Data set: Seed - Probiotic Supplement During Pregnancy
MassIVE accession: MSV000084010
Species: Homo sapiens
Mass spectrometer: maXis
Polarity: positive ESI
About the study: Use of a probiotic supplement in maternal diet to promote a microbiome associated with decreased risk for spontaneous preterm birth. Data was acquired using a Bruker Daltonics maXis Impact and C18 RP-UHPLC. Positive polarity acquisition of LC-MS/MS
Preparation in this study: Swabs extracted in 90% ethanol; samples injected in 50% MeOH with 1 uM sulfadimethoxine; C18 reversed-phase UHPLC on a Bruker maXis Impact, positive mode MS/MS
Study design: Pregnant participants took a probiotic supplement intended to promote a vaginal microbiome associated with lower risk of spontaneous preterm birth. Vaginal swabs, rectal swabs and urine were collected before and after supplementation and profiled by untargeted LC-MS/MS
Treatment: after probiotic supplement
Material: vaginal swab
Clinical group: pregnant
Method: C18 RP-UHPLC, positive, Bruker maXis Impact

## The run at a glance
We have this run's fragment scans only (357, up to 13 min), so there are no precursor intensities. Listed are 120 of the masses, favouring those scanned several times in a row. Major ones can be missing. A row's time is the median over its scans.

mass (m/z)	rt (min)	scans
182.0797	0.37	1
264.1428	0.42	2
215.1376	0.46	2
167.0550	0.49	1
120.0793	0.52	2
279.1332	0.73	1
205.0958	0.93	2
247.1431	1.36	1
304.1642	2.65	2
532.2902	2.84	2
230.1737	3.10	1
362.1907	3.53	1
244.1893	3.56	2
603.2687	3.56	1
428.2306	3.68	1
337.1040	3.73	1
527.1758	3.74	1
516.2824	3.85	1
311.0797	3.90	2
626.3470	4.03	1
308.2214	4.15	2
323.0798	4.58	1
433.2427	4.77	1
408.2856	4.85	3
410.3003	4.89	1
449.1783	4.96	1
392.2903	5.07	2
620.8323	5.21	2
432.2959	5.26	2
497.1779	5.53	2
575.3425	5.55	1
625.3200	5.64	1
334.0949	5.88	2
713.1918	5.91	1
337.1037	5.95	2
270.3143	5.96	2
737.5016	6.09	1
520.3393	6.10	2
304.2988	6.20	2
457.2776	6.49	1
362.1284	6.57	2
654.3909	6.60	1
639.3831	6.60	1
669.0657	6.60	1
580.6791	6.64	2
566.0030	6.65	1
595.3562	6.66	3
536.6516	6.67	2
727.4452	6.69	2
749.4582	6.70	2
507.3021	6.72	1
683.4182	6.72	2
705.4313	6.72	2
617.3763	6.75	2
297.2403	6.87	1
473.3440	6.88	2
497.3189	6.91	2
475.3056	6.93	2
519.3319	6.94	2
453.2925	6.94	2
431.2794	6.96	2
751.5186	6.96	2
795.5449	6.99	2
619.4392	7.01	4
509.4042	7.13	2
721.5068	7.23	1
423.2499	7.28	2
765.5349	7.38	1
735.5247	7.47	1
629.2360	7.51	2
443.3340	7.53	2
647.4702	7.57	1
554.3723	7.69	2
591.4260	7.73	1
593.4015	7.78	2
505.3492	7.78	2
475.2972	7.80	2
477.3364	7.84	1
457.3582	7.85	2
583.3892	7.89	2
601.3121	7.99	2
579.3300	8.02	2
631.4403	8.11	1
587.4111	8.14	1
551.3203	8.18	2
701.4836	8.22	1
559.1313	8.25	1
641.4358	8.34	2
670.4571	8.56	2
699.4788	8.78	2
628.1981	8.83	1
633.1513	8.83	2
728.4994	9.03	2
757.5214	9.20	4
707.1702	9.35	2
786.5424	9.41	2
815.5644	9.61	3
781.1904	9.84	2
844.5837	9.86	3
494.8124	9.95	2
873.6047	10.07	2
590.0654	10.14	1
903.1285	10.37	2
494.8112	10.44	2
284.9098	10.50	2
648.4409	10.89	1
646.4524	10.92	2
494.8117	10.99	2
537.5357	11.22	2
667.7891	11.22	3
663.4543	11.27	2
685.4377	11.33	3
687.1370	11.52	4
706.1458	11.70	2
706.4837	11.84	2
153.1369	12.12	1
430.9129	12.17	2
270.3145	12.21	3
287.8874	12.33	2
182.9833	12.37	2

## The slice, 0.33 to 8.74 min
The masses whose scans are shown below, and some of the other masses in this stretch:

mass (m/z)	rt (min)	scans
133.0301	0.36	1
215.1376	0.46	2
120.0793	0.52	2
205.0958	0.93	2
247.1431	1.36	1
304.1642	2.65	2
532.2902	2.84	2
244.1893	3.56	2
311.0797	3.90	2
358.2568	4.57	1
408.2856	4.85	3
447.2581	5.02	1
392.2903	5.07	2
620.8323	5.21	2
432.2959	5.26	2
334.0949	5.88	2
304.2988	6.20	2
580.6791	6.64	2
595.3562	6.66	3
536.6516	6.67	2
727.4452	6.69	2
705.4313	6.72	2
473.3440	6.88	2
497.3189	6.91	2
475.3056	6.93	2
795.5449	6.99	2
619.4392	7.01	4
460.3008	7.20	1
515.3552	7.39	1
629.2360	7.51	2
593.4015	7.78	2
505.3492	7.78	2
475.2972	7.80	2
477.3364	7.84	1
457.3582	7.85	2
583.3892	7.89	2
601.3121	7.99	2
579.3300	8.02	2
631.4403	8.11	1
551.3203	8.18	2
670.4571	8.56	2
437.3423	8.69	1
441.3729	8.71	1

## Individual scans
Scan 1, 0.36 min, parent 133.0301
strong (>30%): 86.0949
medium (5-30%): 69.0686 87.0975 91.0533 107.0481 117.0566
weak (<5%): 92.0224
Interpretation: By mass alone: 69.0686 C5H9+.

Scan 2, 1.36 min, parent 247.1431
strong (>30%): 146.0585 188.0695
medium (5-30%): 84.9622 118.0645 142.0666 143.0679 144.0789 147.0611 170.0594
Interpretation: Best ion formula, uncertain: C14H19N2O2+. This scan alone may not settle the call. (p = 0.82).
Annotated peaks: 188.0695: C11H10NO2+ (loss of C3H9N); 170.0594: C11H8NO+; 146.0585: C9H8NO+; 144.0789: C10H10N+; 118.0645: C8H8N+

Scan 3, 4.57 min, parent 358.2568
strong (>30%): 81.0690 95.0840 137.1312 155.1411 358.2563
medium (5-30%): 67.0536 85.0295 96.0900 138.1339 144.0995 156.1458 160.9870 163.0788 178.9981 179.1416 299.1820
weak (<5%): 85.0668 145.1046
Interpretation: Likely formula C19H35NO5 ([M+H]+, ion C19H36NO5+). (p = 0.78).
Annotated peaks: 358.2563: C19H36NO5+ (precursor); 299.1820: C16H27O5+ (loss of C3H9N); 179.1416: C12H19O+; 155.1411: C10H19O+; 144.0995: C7H14NO2+; 137.1312: C10H17+; 95.0840: C7H11+; 81.0690: C6H9+; 67.0536: C5H7+

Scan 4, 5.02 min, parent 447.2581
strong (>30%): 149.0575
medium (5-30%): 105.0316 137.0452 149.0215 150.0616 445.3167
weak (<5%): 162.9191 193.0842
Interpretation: Best ion formula, uncertain: C22H39O9+.
Annotated peaks: 193.0842: C11H13O3+; 149.0575: C9H9O2+; 149.0215: C8H5O3+; 105.0316: C7H5O+

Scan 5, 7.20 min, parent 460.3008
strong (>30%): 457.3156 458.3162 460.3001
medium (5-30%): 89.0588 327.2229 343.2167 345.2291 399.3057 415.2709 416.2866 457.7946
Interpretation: Mass differences fit CH3NO to 415.2709. By mass alone: 89.0588 C4H9O2+.

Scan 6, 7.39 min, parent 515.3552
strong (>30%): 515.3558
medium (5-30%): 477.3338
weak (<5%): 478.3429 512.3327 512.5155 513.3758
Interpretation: Tentative formulas, best first: C28H51O8+, score 0.09.

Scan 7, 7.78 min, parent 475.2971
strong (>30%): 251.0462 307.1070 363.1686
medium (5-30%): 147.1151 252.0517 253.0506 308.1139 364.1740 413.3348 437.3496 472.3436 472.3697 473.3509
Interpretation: Tentatively bis(2,4-ditert-butylphenyl) hydrogen phosphate, CC(C)(C)c1ccc(OP(=O)(O)Oc2ccc(C(C)(C)C)cc2C(C)(C)C)c(C(C)(C)C)c1 (C28H43O4P, [M+H]+). (p = 0.55). Class: Organic phosphoric acids and derivatives.
Annotated peaks: 363.1686: C20H28O4P+; 307.1070: C16H20O4P+; 147.1151: C11H15+
Chance of each structure for C28H43O4P [M+H]+: bis(2,4-ditert-butylphenyl) hydrogen phosphate, CC(C)(C)c1ccc(OP(=O)(O)Oc2ccc(C(C)(C)C)cc2C(C)(C)C)c(C(C)(C)C)c1: 0.55; other: 0.45

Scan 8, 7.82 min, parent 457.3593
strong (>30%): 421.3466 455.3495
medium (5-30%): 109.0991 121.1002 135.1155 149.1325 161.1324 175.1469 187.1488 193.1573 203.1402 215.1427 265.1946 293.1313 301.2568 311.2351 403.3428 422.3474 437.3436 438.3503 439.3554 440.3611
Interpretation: Best ion formula, uncertain: C30H47O3+. The selected precursor is its M+2 isotope peak.

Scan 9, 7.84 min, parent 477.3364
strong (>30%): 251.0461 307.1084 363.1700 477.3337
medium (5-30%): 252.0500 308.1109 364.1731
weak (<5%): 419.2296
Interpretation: Ion formula C30H46NaO3+; adduct and structure open. Another ion of the same compound would help confirm this.

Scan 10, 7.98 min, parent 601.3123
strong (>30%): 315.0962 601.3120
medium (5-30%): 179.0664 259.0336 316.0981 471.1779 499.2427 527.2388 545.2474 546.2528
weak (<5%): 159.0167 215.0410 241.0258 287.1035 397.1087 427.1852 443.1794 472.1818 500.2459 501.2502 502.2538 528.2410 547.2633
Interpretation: Likely formula C28H51O10P ([M+Na]+, ion C28H51NaO10P+). This scan alone may not settle the call. (p = 0.79).
Annotated peaks: 601.3120: C28H51NaO10P+ (precursor); 545.2474: C24H43NaO10P+ (loss of C4H8); 527.2388: C24H41NaO9P+ (loss of C4H10O); 215.0410: C7H13NaO4P+; 159.0167: C4H9NaO3P+

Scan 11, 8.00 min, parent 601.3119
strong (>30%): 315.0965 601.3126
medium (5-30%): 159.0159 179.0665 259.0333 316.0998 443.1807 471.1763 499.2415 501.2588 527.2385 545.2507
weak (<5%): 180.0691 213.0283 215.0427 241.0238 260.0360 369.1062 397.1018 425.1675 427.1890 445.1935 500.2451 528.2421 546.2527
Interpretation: Likely formula C28H51O10P ([M+Na]+, ion C28H51NaO10P+). (p = 0.85).
Annotated peaks: 527.2385: C24H41NaO9P+ (loss of C4H10O); 471.1763: C20H33NaO9P+; 425.1675: C19H31NaO7P+; 369.1062: C15H23NaO7P+; 159.0159: C4H9NaO3P+

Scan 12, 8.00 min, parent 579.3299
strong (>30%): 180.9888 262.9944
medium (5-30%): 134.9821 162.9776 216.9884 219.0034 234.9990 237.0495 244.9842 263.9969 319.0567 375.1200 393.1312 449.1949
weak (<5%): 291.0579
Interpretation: Comes out with scan 10, and together they fit one molecule, C28H51O10P, as [M+Na]+ there and [M+H]+ here. That would make the ion C28H52O10P+.
Annotated peaks: 393.1312: C16H26O9P+; 291.0579: C11H16O7P+; 244.9842: C8H6O7P+; 216.9884: C7H6O6P+; 180.9888: C4H6O6P+; 162.9776: C4H4O5P+; 134.9821: C3H4O4P+
Chance of each structure for C28H51O10P [M+H]+: CCCCOC(=O)CC(C(=O)OCCCC)P(=O)(OCCCC)C(CC(=O)OCCCC)C(=O)OCCCC (in silico): 0.13; other: 0.87

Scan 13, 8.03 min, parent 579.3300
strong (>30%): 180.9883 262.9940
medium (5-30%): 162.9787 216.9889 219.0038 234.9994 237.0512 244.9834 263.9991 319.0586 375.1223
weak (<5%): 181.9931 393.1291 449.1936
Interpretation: Appears at about the same time as scan 10, and together they fit one molecule, C28H51O10P, as [M+Na]+ there and [M+H]+ here. The ion is then C28H52O10P+.

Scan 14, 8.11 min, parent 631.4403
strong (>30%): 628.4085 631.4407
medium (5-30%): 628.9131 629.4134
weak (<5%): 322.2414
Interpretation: Best ion formula, uncertain: C32H64NaO10+.

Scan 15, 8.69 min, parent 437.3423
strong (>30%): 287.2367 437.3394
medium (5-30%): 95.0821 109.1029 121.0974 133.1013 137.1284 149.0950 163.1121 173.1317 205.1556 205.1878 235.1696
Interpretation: Best ion formula, uncertain: C30H45O2+. (p = 0.78).
Annotated peaks: 437.3394: C30H45O2+ (precursor); 287.2367: C20H31O+; 235.1696: C15H23O2+; 205.1556: C14H21O+; 173.1317: C13H17+; 149.0950: C10H13O+; 133.1013: C10H13+
Chance of each structure for C30H44O2 [M+H]+: C=C(C)C=CCC(C)C1CCC2(C)C3=CC(=O)C4C(C)(C)C(=O)CCC4(C)C3CCC12C: 0.06; CC1(C=O)CCC2(C)CCC3(C)C(=C2C1)C=CC1C2(C)CCC(=O)C(C)(C)C2CCC13C: 0.04; other: 0.90

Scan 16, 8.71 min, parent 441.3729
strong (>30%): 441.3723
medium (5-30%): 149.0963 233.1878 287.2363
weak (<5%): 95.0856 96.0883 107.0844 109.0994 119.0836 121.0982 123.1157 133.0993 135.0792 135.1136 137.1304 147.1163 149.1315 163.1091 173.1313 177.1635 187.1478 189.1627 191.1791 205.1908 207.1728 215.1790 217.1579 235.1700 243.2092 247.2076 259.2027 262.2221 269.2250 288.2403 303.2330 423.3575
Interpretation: Ion formula C30H49O2+; adduct and structure open. This scan alone may not settle the call. (p = 0.94).
Annotated peaks: 441.3723: C30H49O2+ (precursor); 423.3575: C30H47O+ (loss of H2O); 287.2363: C20H31O+; 269.2250: C20H29+; 259.2027: C18H27O+; 243.2092: C18H27+; 233.1878: C16H25O+; 217.1579: C15H21O+; 215.1790: C16H23+; 207.1728: C14H23O+; 205.1908: C15H25+; 191.1791: C14H23+; 189.1627: C14H21+; 187.1478: C14H19+; 177.1635: C13H21+; 173.1313: C13H17+; 163.1091: C11H15O+; 149.1315: C11H17+; 149.0963: C10H13O+; 147.1163: C11H15+; 137.1304: C10H17+; 135.1136: C10H15+; 135.0792: C9H11O+; 133.0993: C10H13+; 123.1157: C9H15+; 121.0982: C9H13+; 119.0836: C9H11+; 109.0994: C8H13+; 107.0844: C8H11+; 95.0856: C7H11+

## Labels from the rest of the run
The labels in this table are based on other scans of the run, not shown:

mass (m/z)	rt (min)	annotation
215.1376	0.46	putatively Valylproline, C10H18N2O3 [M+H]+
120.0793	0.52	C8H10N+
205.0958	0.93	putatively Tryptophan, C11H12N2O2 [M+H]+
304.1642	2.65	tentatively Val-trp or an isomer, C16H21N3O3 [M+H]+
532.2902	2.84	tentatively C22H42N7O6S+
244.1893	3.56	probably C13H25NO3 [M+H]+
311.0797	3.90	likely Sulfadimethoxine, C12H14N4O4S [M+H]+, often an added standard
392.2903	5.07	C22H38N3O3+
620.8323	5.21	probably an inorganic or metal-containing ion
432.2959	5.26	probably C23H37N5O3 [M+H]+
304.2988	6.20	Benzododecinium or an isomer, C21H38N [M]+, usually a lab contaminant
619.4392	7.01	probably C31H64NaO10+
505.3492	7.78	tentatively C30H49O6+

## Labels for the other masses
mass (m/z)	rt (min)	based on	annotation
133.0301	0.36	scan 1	unlabelled
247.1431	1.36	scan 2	tentatively C14H19N2O2+
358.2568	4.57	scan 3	probably C19H35NO5 [M+H]+
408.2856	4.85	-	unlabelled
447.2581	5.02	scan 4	tentatively C22H39O9+
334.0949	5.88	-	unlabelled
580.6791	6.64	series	probably a PEG-type polymer or detergent, in a series with steps of C2H4O
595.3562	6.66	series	probably a PEG-type polymer or detergent, in a series with steps of C2H4O
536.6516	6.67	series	probably a PEG-type polymer or detergent, in a series with steps of C2H4O
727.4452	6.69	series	probably a PEG-type polymer or detergent, in a series with steps of C2H4O
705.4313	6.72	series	probably a PEG-type polymer or detergent, in a series with steps of C2H4O
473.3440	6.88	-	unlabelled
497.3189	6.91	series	probably a PEG-type polymer or detergent, in a series with steps of C2H4O
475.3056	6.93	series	probably a PEG-type polymer or detergent, in a series with steps of C2H4O
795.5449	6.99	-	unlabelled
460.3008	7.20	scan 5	unlabelled
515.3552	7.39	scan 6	unlabelled
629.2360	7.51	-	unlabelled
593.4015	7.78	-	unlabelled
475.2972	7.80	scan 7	tentatively bis(2,4-ditert-butylphenyl) hydrogen phosphate, C28H43O4P [M+H]+, usually a lab contaminant
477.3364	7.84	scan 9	probably C30H46NaO3+
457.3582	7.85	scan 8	perhaps an isotope peak of C30H47O3+
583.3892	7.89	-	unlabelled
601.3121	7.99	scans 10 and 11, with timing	probably [M+Na]+ of the molecule that gives 579.3300 (C28H51O10P)
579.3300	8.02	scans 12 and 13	probably C28H51O10P [M+H]+
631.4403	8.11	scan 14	tentatively C32H64NaO10+
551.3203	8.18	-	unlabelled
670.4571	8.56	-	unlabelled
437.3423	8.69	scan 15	tentatively C30H45O2+
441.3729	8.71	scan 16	probably C30H49O2+

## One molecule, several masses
- At 8.02 min, 2 masses probably come from one molecule, C28H51O10P: 579.3300 [M+H]+ and 601.3121 [M+Na]+.